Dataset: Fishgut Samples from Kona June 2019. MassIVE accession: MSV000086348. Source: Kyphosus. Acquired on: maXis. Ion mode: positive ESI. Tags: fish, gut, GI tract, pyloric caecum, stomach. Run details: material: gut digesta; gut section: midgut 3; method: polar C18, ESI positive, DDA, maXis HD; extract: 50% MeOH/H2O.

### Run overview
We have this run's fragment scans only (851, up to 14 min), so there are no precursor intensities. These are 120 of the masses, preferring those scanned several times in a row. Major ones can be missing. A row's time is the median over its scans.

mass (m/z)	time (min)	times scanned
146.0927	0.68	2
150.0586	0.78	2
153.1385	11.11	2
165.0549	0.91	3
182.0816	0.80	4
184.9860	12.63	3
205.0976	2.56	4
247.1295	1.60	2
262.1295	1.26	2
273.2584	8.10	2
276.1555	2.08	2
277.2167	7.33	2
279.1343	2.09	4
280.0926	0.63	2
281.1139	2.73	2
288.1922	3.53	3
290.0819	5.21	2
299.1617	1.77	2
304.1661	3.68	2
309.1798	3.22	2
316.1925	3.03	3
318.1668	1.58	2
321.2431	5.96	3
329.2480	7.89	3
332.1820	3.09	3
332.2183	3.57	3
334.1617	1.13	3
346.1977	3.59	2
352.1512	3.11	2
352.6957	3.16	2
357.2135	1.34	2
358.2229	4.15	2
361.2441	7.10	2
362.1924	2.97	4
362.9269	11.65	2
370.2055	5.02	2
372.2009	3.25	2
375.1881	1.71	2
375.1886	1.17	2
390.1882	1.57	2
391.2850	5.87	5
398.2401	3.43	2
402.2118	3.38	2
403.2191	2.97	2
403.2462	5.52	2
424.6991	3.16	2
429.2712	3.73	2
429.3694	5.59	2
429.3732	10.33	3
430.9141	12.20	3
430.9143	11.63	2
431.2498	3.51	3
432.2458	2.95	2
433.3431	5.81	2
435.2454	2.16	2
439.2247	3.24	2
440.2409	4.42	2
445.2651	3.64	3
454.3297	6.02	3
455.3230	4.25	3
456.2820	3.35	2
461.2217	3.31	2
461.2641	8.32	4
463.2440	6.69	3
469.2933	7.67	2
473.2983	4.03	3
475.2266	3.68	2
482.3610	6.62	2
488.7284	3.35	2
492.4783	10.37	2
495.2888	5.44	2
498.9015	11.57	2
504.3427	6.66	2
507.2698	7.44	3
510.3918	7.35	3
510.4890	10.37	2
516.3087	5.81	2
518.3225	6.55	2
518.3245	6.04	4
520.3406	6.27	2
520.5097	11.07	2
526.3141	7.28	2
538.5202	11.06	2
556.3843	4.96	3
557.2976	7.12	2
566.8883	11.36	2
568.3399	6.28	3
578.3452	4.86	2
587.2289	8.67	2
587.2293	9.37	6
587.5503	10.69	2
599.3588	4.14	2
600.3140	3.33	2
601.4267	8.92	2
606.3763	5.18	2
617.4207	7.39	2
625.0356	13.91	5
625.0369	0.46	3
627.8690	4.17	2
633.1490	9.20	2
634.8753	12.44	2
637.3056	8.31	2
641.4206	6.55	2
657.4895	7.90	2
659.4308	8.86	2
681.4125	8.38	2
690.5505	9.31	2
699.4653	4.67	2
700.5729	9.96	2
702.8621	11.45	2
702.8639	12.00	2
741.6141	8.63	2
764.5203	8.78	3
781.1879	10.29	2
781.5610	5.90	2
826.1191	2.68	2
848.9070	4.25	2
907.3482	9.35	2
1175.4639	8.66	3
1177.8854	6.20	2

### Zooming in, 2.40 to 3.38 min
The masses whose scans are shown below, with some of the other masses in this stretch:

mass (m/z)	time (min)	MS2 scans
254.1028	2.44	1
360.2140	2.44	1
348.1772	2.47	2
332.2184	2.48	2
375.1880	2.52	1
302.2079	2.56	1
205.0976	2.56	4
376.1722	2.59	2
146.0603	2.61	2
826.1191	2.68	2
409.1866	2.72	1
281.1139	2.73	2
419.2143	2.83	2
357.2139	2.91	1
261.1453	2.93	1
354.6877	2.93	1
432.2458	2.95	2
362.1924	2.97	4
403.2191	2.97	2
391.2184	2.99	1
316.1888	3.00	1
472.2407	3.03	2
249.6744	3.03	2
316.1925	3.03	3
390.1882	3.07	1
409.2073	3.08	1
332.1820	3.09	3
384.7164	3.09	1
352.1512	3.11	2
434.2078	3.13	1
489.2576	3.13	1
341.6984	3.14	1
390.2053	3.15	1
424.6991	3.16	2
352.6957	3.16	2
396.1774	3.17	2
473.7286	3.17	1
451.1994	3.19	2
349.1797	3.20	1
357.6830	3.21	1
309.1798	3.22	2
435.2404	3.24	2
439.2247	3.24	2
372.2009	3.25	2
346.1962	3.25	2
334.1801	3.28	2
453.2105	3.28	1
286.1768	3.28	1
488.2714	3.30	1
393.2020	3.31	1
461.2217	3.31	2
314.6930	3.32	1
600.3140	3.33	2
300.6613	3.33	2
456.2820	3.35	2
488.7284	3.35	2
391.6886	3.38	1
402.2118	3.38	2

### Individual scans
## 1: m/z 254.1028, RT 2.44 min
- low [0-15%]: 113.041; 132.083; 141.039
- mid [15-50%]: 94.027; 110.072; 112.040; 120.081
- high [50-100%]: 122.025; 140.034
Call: Fragments with one fitting formula: 140.034 C6H6NO3+, 120.081 C8H10N+. Often a marker: 120.081 (phenylalanine immonium); isomers are possible.

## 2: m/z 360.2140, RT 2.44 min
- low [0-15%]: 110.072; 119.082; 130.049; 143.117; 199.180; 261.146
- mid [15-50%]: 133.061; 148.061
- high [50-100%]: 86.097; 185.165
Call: Likely formula C16H29N3O6 ([M+H]+, ion C16H30N3O6+).
Candidates for C16H29N3O6 [M+H]+, with the chance of each: Leu-Val-Glu, CC(C)CC(N)C(=O)NC(C(=O)NC(CCC(=O)O)C(=O)O)C(C)C: 0.18 | Ile-Val-Glu, CCC(C)C(N)C(=O)NC(C(=O)NC(CCC(=O)O)C(=O)O)C(C)C: 0.09 | Val-Leu-Glu, CC(C)CC(NC(=O)C(N)C(C)C)C(=O)NC(CCC(=O)O)C(=O)O: 0.04 | other: 0.69
Fragment ions: 86.097 C5H12N+ | 119.082 C4H11N2O2+ | 130.049 C5H8NO3+ | 133.061 C4H9N2O3+ | 143.117 C7H15N2O+ | 148.061 C5H10NO4+ | 185.165 C10H21N2O+ | 199.180 C11H23N2O+ | 261.146 C11H21N2O5+ (C5H9NO lost)

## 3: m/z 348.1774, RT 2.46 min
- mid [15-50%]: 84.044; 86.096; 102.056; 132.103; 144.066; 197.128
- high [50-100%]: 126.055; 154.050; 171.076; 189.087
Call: Likely formula C14H25N3O7 ([M+H]+, ion C14H26N3O7+).
Candidates for C14H25N3O7 [M+H]+, with the chance of each: Ser-Glu-Leu, CC(C)CC(NC(=O)C(CCC(=O)O)NC(=O)C(N)CO)C(=O)O: 0.12 | Ser-Glu-Ile, CCC(C)C(NC(=O)C(CCC(=O)O)NC(=O)C(N)CO)C(=O)O: 0.10 | other: 0.78
Fragment ions: 84.044 C4H6NO+ | 86.096 C5H12N+ | 102.056 C4H8NO2+ | 126.055 C6H8NO2+ | 132.103 C6H14NO2+ | 144.066 C6H10NO3+ | 154.050 C7H8NO3+ | 171.076 C7H11N2O3+ | 189.087 C7H13N2O4+ | 197.128 C10H17N2O2+

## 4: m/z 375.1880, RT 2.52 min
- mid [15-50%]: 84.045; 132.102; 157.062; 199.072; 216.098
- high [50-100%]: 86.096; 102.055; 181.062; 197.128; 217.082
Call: Likely formula C15H26N4O7 ([M+H]+, ion C15H27N4O7+).
Candidates for C15H26N4O7 [M+H]+, with the chance of each: Glu-Asn-Leu, CC(C)CC(NC(=O)C(CC(N)=O)NC(=O)C(N)CCC(=O)O)C(=O)O: 0.07 | Asn-Glu-Ile, CCC(C)C(NC(=O)C(CCC(=O)O)NC(=O)C(N)CC(N)=O)C(=O)O: 0.07 | other: 0.86
Fragment ions: 84.045 C4H6NO+ | 86.096 C5H12N+ | 102.055 C4H8NO2+ | 132.102 C6H14NO2+ | 181.062 C8H9N2O3+ | 197.128 C10H17N2O2+ | 199.072 C8H11N2O4+ | 216.098 C8H14N3O4+ | 217.082 C8H13N2O5+

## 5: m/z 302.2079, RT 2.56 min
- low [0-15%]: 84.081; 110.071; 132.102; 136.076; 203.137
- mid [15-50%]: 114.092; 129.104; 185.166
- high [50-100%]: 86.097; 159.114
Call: Likely formula C14H27N3O4 ([M+H]+, ion C14H28N3O4+).
Candidates for C14H27N3O4 [M+H]+, with the chance of each: Leu-Gly-Ile, CCC(C)C(NC(=O)CNC(=O)C(N)CC(C)C)C(=O)O: 0.18 | Ile-Gly-Ile, CCC(C)C(N)C(=O)NCC(=O)NC(C(=O)O)C(C)CC: 0.10 | Leu-Val-Ala, CC(C)CC(N)C(=O)NC(C(=O)NC(C)C(=O)O)C(C)C: 0.08 | CC(C)CC(N)C(=O)NCC(=O)NC(CC(C)C)C(=O)O: 0.05 | Ile-Ala-Val, CCC(C)C(N)C(=O)NC(C)C(=O)NC(C(=O)O)C(C)C: 0.04 | other: 0.55
Fragment ions: 84.081 C5H10N+ | 86.097 C5H12N+ | 110.071 C5H8N3+ | 114.092 C6H12NO+ | 132.102 C6H14NO2+ | 136.076 C8H10NO+ | 159.114 C7H15N2O2+

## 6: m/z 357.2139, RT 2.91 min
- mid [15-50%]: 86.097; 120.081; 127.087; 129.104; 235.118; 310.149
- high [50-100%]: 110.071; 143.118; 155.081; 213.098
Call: Best ion formula, uncertain: C16H29N4O5+.
Fragment ions: 86.097 C5H12N+ | 110.071 C5H8N3+ | 120.081 C8H10N+ | 127.087 C6H11N2O+ | 143.118 C7H15N2O+ | 155.081 C7H11N2O2+ | 213.098 C8H13N4O3+

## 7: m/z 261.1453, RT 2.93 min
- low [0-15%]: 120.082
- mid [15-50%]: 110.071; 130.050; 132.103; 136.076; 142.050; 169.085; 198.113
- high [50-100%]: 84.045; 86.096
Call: [M+H]+ of C11H20N2O5; probably gamma-Glutamylleucine, CC(C)CC(NC(=O)CCC(N)C(=O)O)C(=O)O or a near isomer.
Candidates for C11H20N2O5 [M+H]+, with the chance of each: gamma-Glutamylleucine, CC(C)CC(NC(=O)CCC(N)C(=O)O)C(=O)O: 0.46 | gamma-Glu-Ile, CCC(C)C(NC(=O)CCC(N)C(=O)O)C(=O)O: 0.05 | CC(C)CC(NC(CCC(N)=O)C(=O)O)C(=O)O: 0.04 | Glu-Leu, CC(C)CC(NC(=O)C(N)CCC(=O)O)C(=O)O: 0.03 | other: 0.42
Fragment ions: 84.045 C4H6NO+ | 86.096 C5H12N+ | 130.050 C5H8NO3+ | 136.076 C8H10NO+ | 142.050 C6H8NO3+ | 169.085 C9H13O3+ (C2H8N2O2 lost) | 198.113 C10H16NO3+ (CH5NO2 lost)

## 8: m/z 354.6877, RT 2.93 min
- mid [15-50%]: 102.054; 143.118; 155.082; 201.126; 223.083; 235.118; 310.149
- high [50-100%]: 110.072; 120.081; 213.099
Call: Fragments with one fitting formula: 143.118 C7H15N2O+, 120.081 C8H10N+, 102.054 C4H8NO2+. Often a marker: 120.081 (phenylalanine immonium); isomers are possible.

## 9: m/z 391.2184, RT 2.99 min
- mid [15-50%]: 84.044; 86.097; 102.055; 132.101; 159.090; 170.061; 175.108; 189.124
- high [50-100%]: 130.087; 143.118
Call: Best ion formula, uncertain: C16H31N4O7+.
Candidates for C16H30N4O7 [M+H]+, with the chance of each: CC(C)CC(NC(=O)CNC(=O)C(NC(=O)C(N)C(C)O)C(C)O)C(=O)O (in silico): 0.08 | CCC(C)C(NC(=O)CNC(=O)C(NC(=O)C(N)C(C)O)C(C)O)C(=O)O (in silico): 0.05 | other: 0.87
Fragment ions: 84.044 C4H6NO+ | 86.097 C5H12N+ | 102.055 C4H8NO2+ | 130.087 C6H12NO2+ | 132.101 C6H14NO2+ | 143.118 C7H15N2O+ | 170.061 C11H8NO+ | 175.108 C7H15N2O3+ | 189.124 C8H17N2O3+

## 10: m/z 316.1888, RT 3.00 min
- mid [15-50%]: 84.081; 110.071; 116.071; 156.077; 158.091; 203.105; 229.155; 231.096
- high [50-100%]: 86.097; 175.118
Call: Fragments with one fitting formula: 156.077 C6H10N3O2+, 116.071 C5H10NO2+, 110.071 C5H8N3+, 86.097 C5H12N+, 84.081 C5H10N+. Often a marker: 110.071 (histidine immonium), 86.097 (leucine or isoleucine immonium), 84.081 (lysine or pipecolate immonium); isomers are possible.

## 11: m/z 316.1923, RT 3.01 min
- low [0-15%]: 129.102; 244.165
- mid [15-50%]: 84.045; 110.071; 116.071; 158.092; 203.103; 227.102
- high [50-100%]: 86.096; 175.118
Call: Fragments with one fitting formula: 116.071 C5H10NO2+, 86.096 C5H12N+, 84.045 C4H6NO+. Often a marker: 86.096 (leucine or isoleucine immonium), 84.045 (glutamate or glutamine fragment); isomers are possible.

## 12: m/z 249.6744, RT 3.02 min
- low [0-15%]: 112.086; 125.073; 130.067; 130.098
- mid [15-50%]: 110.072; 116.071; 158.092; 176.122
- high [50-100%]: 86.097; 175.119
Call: No confident match or formula.

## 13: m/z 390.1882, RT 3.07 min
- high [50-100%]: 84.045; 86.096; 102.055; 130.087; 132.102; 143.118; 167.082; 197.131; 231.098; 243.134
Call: [M+H]+ of C16H27N3O8; a weak lead is Glu-Glu-Ile, CCC(C)C(NC(=O)C(CCC(=O)O)NC(=O)C(N)CCC(=O)O)C(=O)O or something close to it.
Fragment ions: 84.045 C4H6NO+ | 86.096 C5H12N+ | 102.055 C4H8NO2+ | 130.087 C6H12NO2+ | 132.102 C6H14NO2+ | 143.118 C7H15N2O+ | 167.082 C8H11N2O2+ | 231.098 C9H15N2O5+ | 243.134 C11H19N2O4+

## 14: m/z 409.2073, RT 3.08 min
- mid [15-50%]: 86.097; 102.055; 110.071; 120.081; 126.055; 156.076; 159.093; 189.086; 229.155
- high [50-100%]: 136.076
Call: Fragments with one fitting formula: 156.076 C6H10N3O2+, 136.076 C8H10NO+, 120.081 C8H10N+, 102.055 C4H8NO2+, 86.097 C5H12N+. Often a marker: 136.076 (tyrosine immonium), 120.081 (phenylalanine immonium), 86.097 (leucine or isoleucine immonium); isomers are possible.

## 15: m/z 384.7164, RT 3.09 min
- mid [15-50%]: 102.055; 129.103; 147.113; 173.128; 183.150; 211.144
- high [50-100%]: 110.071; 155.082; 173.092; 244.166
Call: Fragments with one fitting formula: 173.092 C7H13N2O3+, 155.082 C7H11N2O2+, 147.113 C6H15N2O2+, 129.103 C6H13N2O+, 110.071 C5H8N3+, 102.055 C4H8NO2+. Often a marker: 110.071 (histidine immonium); isomers are possible.

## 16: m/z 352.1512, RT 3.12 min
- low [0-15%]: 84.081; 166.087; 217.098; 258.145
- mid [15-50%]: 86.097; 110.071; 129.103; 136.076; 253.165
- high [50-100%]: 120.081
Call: [M+H]+ of C16H21N3O6; a weak lead is Asp-Ala-Phe, CC(NC(=O)C(N)CC(=O)O)C(=O)NC(Cc1ccccc1)C(=O)O or something close to it.
Fragment ions: 84.081 C5H10N+ | 86.097 C5H12N+ | 110.071 C5H8N3+ | 120.081 C8H10N+ | 129.103 C6H13N2O+ | 136.076 C8H10NO+ | 166.087 C9H12NO2+ | 217.098 C12H13N2O2+

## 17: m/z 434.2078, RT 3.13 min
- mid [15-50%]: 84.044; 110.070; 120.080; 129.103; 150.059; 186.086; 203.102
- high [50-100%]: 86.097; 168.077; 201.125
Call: Fragments with one fitting formula: 168.077 C7H10N3O2+, 129.103 C6H13N2O+, 120.080 C8H10N+, 86.097 C5H12N+, 84.044 C4H6NO+. Often a marker: 120.080 (phenylalanine immonium), 86.097 (leucine or isoleucine immonium), 84.044 (glutamate or glutamine fragment); isomers are possible.

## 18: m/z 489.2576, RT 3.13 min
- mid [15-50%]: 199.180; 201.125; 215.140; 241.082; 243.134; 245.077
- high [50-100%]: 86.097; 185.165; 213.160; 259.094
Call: No confident match or formula.

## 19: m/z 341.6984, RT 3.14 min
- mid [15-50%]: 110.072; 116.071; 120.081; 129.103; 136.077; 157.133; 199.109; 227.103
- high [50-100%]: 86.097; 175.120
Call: Fragments with one fitting formula: 129.103 C6H13N2O+, 120.081 C8H10N+, 116.071 C5H10NO2+, 110.072 C5H8N3+, 86.097 C5H12N+. Often a marker: 120.081 (phenylalanine immonium), 110.072 (histidine immonium), 86.097 (leucine or isoleucine immonium); isomers are possible.

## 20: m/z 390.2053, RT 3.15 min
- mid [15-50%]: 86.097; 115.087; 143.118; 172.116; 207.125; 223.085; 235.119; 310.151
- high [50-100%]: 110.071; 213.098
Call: Fragments with one fitting formula: 143.118 C7H15N2O+, 115.087 C5H11N2O+, 110.071 C5H8N3+. Often a marker: 110.071 (histidine immonium); isomers are possible.

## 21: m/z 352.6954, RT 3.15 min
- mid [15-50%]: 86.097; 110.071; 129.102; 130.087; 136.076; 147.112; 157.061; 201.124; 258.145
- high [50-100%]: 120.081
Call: Fragments with one fitting formula: 147.112 C6H15N2O2+, 136.076 C8H10NO+, 130.087 C6H12NO2+, 120.081 C8H10N+, 110.071 C5H8N3+, 86.097 C5H12N+. Often a marker: 136.076 (tyrosine immonium), 120.081 (phenylalanine immonium), 110.071 (histidine immonium); isomers are possible.

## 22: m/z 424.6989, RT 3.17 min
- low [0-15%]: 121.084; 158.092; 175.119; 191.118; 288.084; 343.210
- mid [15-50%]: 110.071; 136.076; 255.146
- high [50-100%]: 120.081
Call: Fragments with one fitting formula: 136.076 C8H10NO+, 120.081 C8H10N+, 110.071 C5H8N3+. Often a marker: 136.076 (tyrosine immonium), 120.081 (phenylalanine immonium), 110.071 (histidine immonium); isomers are possible.

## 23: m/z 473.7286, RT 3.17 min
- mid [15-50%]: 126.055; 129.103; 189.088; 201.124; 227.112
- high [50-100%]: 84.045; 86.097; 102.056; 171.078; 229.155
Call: Fragments with one fitting formula: 129.103 C6H13N2O+, 126.055 C6H8NO2+, 86.097 C5H12N+, 84.045 C4H6NO+. Often a marker: 86.097 (leucine or isoleucine immonium), 84.045 (glutamate or glutamine fragment); isomers are possible.

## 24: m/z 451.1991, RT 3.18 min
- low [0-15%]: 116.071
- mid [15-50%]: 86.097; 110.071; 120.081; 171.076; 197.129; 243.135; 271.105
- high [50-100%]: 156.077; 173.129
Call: Fragments with one fitting formula: 173.129 C8H17N2O2+, 171.076 C7H11N2O3+, 156.077 C6H10N3O2+, 120.081 C8H10N+, 116.071 C5H10NO2+, 110.071 C5H8N3+, 86.097 C5H12N+. Often a marker: 120.081 (phenylalanine immonium), 110.071 (histidine immonium), 86.097 (leucine or isoleucine immonium); isomers are possible.

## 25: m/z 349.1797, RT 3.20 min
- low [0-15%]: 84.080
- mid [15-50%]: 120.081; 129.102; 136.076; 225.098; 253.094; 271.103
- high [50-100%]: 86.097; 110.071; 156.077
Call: Fragments with one fitting formula: 136.076 C8H10NO+, 129.102 C6H13N2O+, 120.081 C8H10N+, 110.071 C5H8N3+, 86.097 C5H12N+, 84.080 C5H10N+. Often a marker: 136.076 (tyrosine immonium), 120.081 (phenylalanine immonium), 110.071 (histidine immonium); isomers are possible.

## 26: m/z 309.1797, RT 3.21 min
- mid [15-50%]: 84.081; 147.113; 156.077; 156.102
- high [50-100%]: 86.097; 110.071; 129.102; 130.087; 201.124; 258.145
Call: Best ion formula, uncertain: C16H25N2O4+. This scan alone may not settle the call.
Fragment ions: 84.081 C5H10N+ | 86.097 C5H12N+ | 129.102 C6H13N2O+ | 130.087 C6H12NO2+ | 147.113 C6H15N2O2+ | 156.102 C8H14NO2+ | 201.124 C9H17N2O3+

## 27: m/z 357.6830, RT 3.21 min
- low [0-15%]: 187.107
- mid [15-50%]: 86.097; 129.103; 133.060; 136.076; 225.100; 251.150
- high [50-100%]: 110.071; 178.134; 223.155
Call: Fragments with one fitting formula: 136.076 C8H10NO+, 110.071 C5H8N3+, 86.097 C5H12N+. Often a marker: 136.076 (tyrosine immonium), 110.071 (histidine immonium), 86.097 (leucine or isoleucine immonium); isomers are possible.

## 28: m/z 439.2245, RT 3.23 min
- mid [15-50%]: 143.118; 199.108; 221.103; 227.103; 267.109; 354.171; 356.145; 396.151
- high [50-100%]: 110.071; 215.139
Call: Fragments with one fitting formula: 143.118 C7H15N2O+, 110.071 C5H8N3+. Often a marker: 110.071 (histidine immonium); isomers are possible.

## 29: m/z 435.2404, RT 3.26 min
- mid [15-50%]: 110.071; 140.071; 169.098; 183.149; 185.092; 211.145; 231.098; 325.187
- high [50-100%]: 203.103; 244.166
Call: Reads as magnesium adduct ion (MgC15H38N3O8Na+).

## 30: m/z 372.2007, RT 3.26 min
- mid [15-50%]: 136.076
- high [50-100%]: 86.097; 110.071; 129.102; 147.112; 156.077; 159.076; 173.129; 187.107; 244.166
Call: Fragments with one fitting formula: 173.129 C8H17N2O2+, 156.077 C6H10N3O2+, 147.112 C6H15N2O2+, 136.076 C8H10NO+, 110.071 C5H8N3+, 86.097 C5H12N+. Often a marker: 136.076 (tyrosine immonium), 110.071 (histidine immonium), 86.097 (leucine or isoleucine immonium); isomers are possible.

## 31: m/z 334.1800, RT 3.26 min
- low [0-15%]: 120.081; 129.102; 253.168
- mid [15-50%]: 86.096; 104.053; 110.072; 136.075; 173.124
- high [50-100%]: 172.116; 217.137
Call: Likely formula C14H27N3O4S ([M+H]+, ion C14H28N3O4S+). This scan alone may not settle the call.
Candidates for C14H27N3O4S [M+H]+, with the chance of each: Ala-Ile-Met, CCC(C)C(NC(=O)C(C)N)C(=O)NC(CCSC)C(=O)O: 0.26 | Ala-Leu-Met, CSCCC(NC(=O)C(CC(C)C)NC(=O)C(C)N)C(=O)O: 0.07 | other: 0.67
Fragment ions: 86.096 C5H12N+ | 104.053 C4H10NS+ | 110.072 C5H8N3+ | 120.081 C8H10N+ | 129.102 C6H13N2O+ | 136.075 C8H10NO+ | 172.116 C9H18NS+ | 217.137 C10H21N2OS+ | 253.168 C14H23NO3+•

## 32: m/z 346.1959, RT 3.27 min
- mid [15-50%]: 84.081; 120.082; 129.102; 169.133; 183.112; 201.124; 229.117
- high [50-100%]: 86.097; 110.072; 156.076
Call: Fragments with one fitting formula: 156.076 C6H10N3O2+, 120.082 C8H10N+, 86.097 C5H12N+, 84.081 C5H10N+. Often a marker: 120.082 (phenylalanine immonium), 86.097 (leucine or isoleucine immonium), 84.081 (lysine or pipecolate immonium); isomers are possible.

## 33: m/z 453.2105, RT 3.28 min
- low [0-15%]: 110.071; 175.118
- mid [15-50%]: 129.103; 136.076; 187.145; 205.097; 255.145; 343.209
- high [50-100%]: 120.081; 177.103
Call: Fragments with one fitting formula: 136.076 C8H10NO+, 129.103 C6H13N2O+, 120.081 C8H10N+, 110.071 C5H8N3+. Often a marker: 136.076 (tyrosine immonium), 120.081 (phenylalanine immonium); isomers are possible.

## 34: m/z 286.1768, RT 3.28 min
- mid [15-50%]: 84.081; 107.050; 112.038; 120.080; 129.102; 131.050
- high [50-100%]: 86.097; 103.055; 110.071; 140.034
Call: Ranked ion formulas (unconfirmed): C13H24N3O4+ 0.26. Fragments with one fitting formula: 140.034 C6H6NO3+, 110.071 C5H8N3+, 107.050 C7H7O+, 103.055 C8H7+, 86.097 C5H12N+, 84.081 C5H10N+. Often a marker: 110.071 (histidine immonium), 86.097 (leucine or isoleucine immonium), 84.081 (lysine or pipecolate immonium); isomers are possible.

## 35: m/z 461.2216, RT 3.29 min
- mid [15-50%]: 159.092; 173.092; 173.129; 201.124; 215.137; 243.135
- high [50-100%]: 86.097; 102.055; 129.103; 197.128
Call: Fragments with one fitting formula: 173.129 C8H17N2O2+, 173.092 C7H13N2O3+, 159.092 C10H11N2+, 129.103 C6H13N2O+, 102.055 C4H8NO2+, 86.097 C5H12N+. Often a marker: 159.092 (tryptophan immonium), 86.097 (leucine or isoleucine immonium); isomers are possible.

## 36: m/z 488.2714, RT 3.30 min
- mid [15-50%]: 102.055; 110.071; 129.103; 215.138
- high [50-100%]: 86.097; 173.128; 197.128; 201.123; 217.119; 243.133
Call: Fragments with one fitting formula: 129.103 C6H13N2O+, 110.071 C5H8N3+, 102.055 C4H8NO2+, 86.097 C5H12N+. Often a marker: 110.071 (histidine immonium), 86.097 (leucine or isoleucine immonium); isomers are possible.

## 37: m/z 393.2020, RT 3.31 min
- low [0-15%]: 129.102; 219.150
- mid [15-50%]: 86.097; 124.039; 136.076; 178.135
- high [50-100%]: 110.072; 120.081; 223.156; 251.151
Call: Ranked ion formulas (unconfirmed): C19H26N6NaO2+ 0.32. Fragments with one fitting formula: 136.076 C8H10NO+, 129.102 C6H13N2O+, 124.039 C6H6NO2+, 120.081 C8H10N+, 110.072 C5H8N3+, 86.097 C5H12N+. Often a marker: 136.076 (tyrosine immonium), 120.081 (phenylalanine immonium), 110.072 (histidine immonium); isomers are possible.

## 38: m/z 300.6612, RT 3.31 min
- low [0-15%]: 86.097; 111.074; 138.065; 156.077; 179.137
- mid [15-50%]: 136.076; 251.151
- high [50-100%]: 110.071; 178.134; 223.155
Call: Fragments with one fitting formula: 86.097 C5H12N+.

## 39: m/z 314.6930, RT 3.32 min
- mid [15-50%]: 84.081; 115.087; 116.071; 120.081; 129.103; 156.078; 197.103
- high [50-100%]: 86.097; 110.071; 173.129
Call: Fragments with one fitting formula: 110.071 C5H8N3+, 86.097 C5H12N+, 84.081 C5H10N+. Often a marker: 110.071 (histidine immonium), 86.097 (leucine or isoleucine immonium), 84.081 (lysine or pipecolate immonium); isomers are possible.

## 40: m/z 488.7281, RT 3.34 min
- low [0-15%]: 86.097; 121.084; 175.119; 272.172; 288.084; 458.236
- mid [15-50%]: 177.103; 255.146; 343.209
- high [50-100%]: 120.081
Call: Fragments with one fitting formula: 120.081 C8H10N+, 86.097 C5H12N+. Often a marker: 120.081 (phenylalanine immonium); isomers are possible.

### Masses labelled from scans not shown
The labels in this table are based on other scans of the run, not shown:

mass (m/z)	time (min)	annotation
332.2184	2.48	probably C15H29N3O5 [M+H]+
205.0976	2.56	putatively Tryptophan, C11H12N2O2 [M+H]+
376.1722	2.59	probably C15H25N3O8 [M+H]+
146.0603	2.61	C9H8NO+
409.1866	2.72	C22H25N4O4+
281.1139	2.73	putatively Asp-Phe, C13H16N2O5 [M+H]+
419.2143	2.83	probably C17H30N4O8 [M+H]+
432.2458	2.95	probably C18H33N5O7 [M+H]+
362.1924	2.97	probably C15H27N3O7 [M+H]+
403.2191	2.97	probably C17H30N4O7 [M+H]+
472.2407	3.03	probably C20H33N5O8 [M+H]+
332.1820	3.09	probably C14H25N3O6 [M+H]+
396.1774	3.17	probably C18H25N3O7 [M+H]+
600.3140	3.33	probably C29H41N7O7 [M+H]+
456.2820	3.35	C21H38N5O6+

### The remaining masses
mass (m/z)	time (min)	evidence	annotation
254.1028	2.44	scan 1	unknown
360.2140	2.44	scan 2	probably C16H29N3O6 [M+H]+
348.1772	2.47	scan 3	probably C14H25N3O7 [M+H]+
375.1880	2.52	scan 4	probably C15H26N4O7 [M+H]+
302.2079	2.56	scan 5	probably C14H27N3O4 [M+H]+
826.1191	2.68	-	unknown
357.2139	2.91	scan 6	tentatively C16H29N4O5+
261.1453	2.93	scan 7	likely gamma-Glutamylleucine or an isomer, C11H20N2O5 [M+H]+
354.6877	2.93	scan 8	unknown
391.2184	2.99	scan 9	tentatively C16H31N4O7+
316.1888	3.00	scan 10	unknown
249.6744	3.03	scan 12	unknown
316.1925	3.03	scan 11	unknown
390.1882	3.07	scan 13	tentatively Glu-Glu-Ile or an isomer, C16H27N3O8 [M+H]+
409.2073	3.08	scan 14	unknown
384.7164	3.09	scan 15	unknown
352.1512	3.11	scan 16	tentatively Asp-Ala-Phe or an isomer, C16H21N3O6 [M+H]+
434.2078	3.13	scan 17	unknown
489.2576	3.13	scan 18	unknown
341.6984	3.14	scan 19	unknown
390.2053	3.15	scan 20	unknown
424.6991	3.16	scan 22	unknown
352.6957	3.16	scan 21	unknown
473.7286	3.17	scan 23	unknown
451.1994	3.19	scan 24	unknown
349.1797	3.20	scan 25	unknown
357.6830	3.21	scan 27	unknown
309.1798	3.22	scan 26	tentatively C16H25N2O4+
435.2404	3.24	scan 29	probably a magnesium adduct ion
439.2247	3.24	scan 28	unknown
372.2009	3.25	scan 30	unknown
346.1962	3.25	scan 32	unknown
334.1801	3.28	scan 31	probably C14H27N3O4S [M+H]+
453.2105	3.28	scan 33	unknown
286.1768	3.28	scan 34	unknown
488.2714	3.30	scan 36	unknown
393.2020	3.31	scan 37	unknown
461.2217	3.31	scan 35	unknown
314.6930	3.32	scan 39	unknown
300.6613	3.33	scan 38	unknown
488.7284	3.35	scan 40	unknown
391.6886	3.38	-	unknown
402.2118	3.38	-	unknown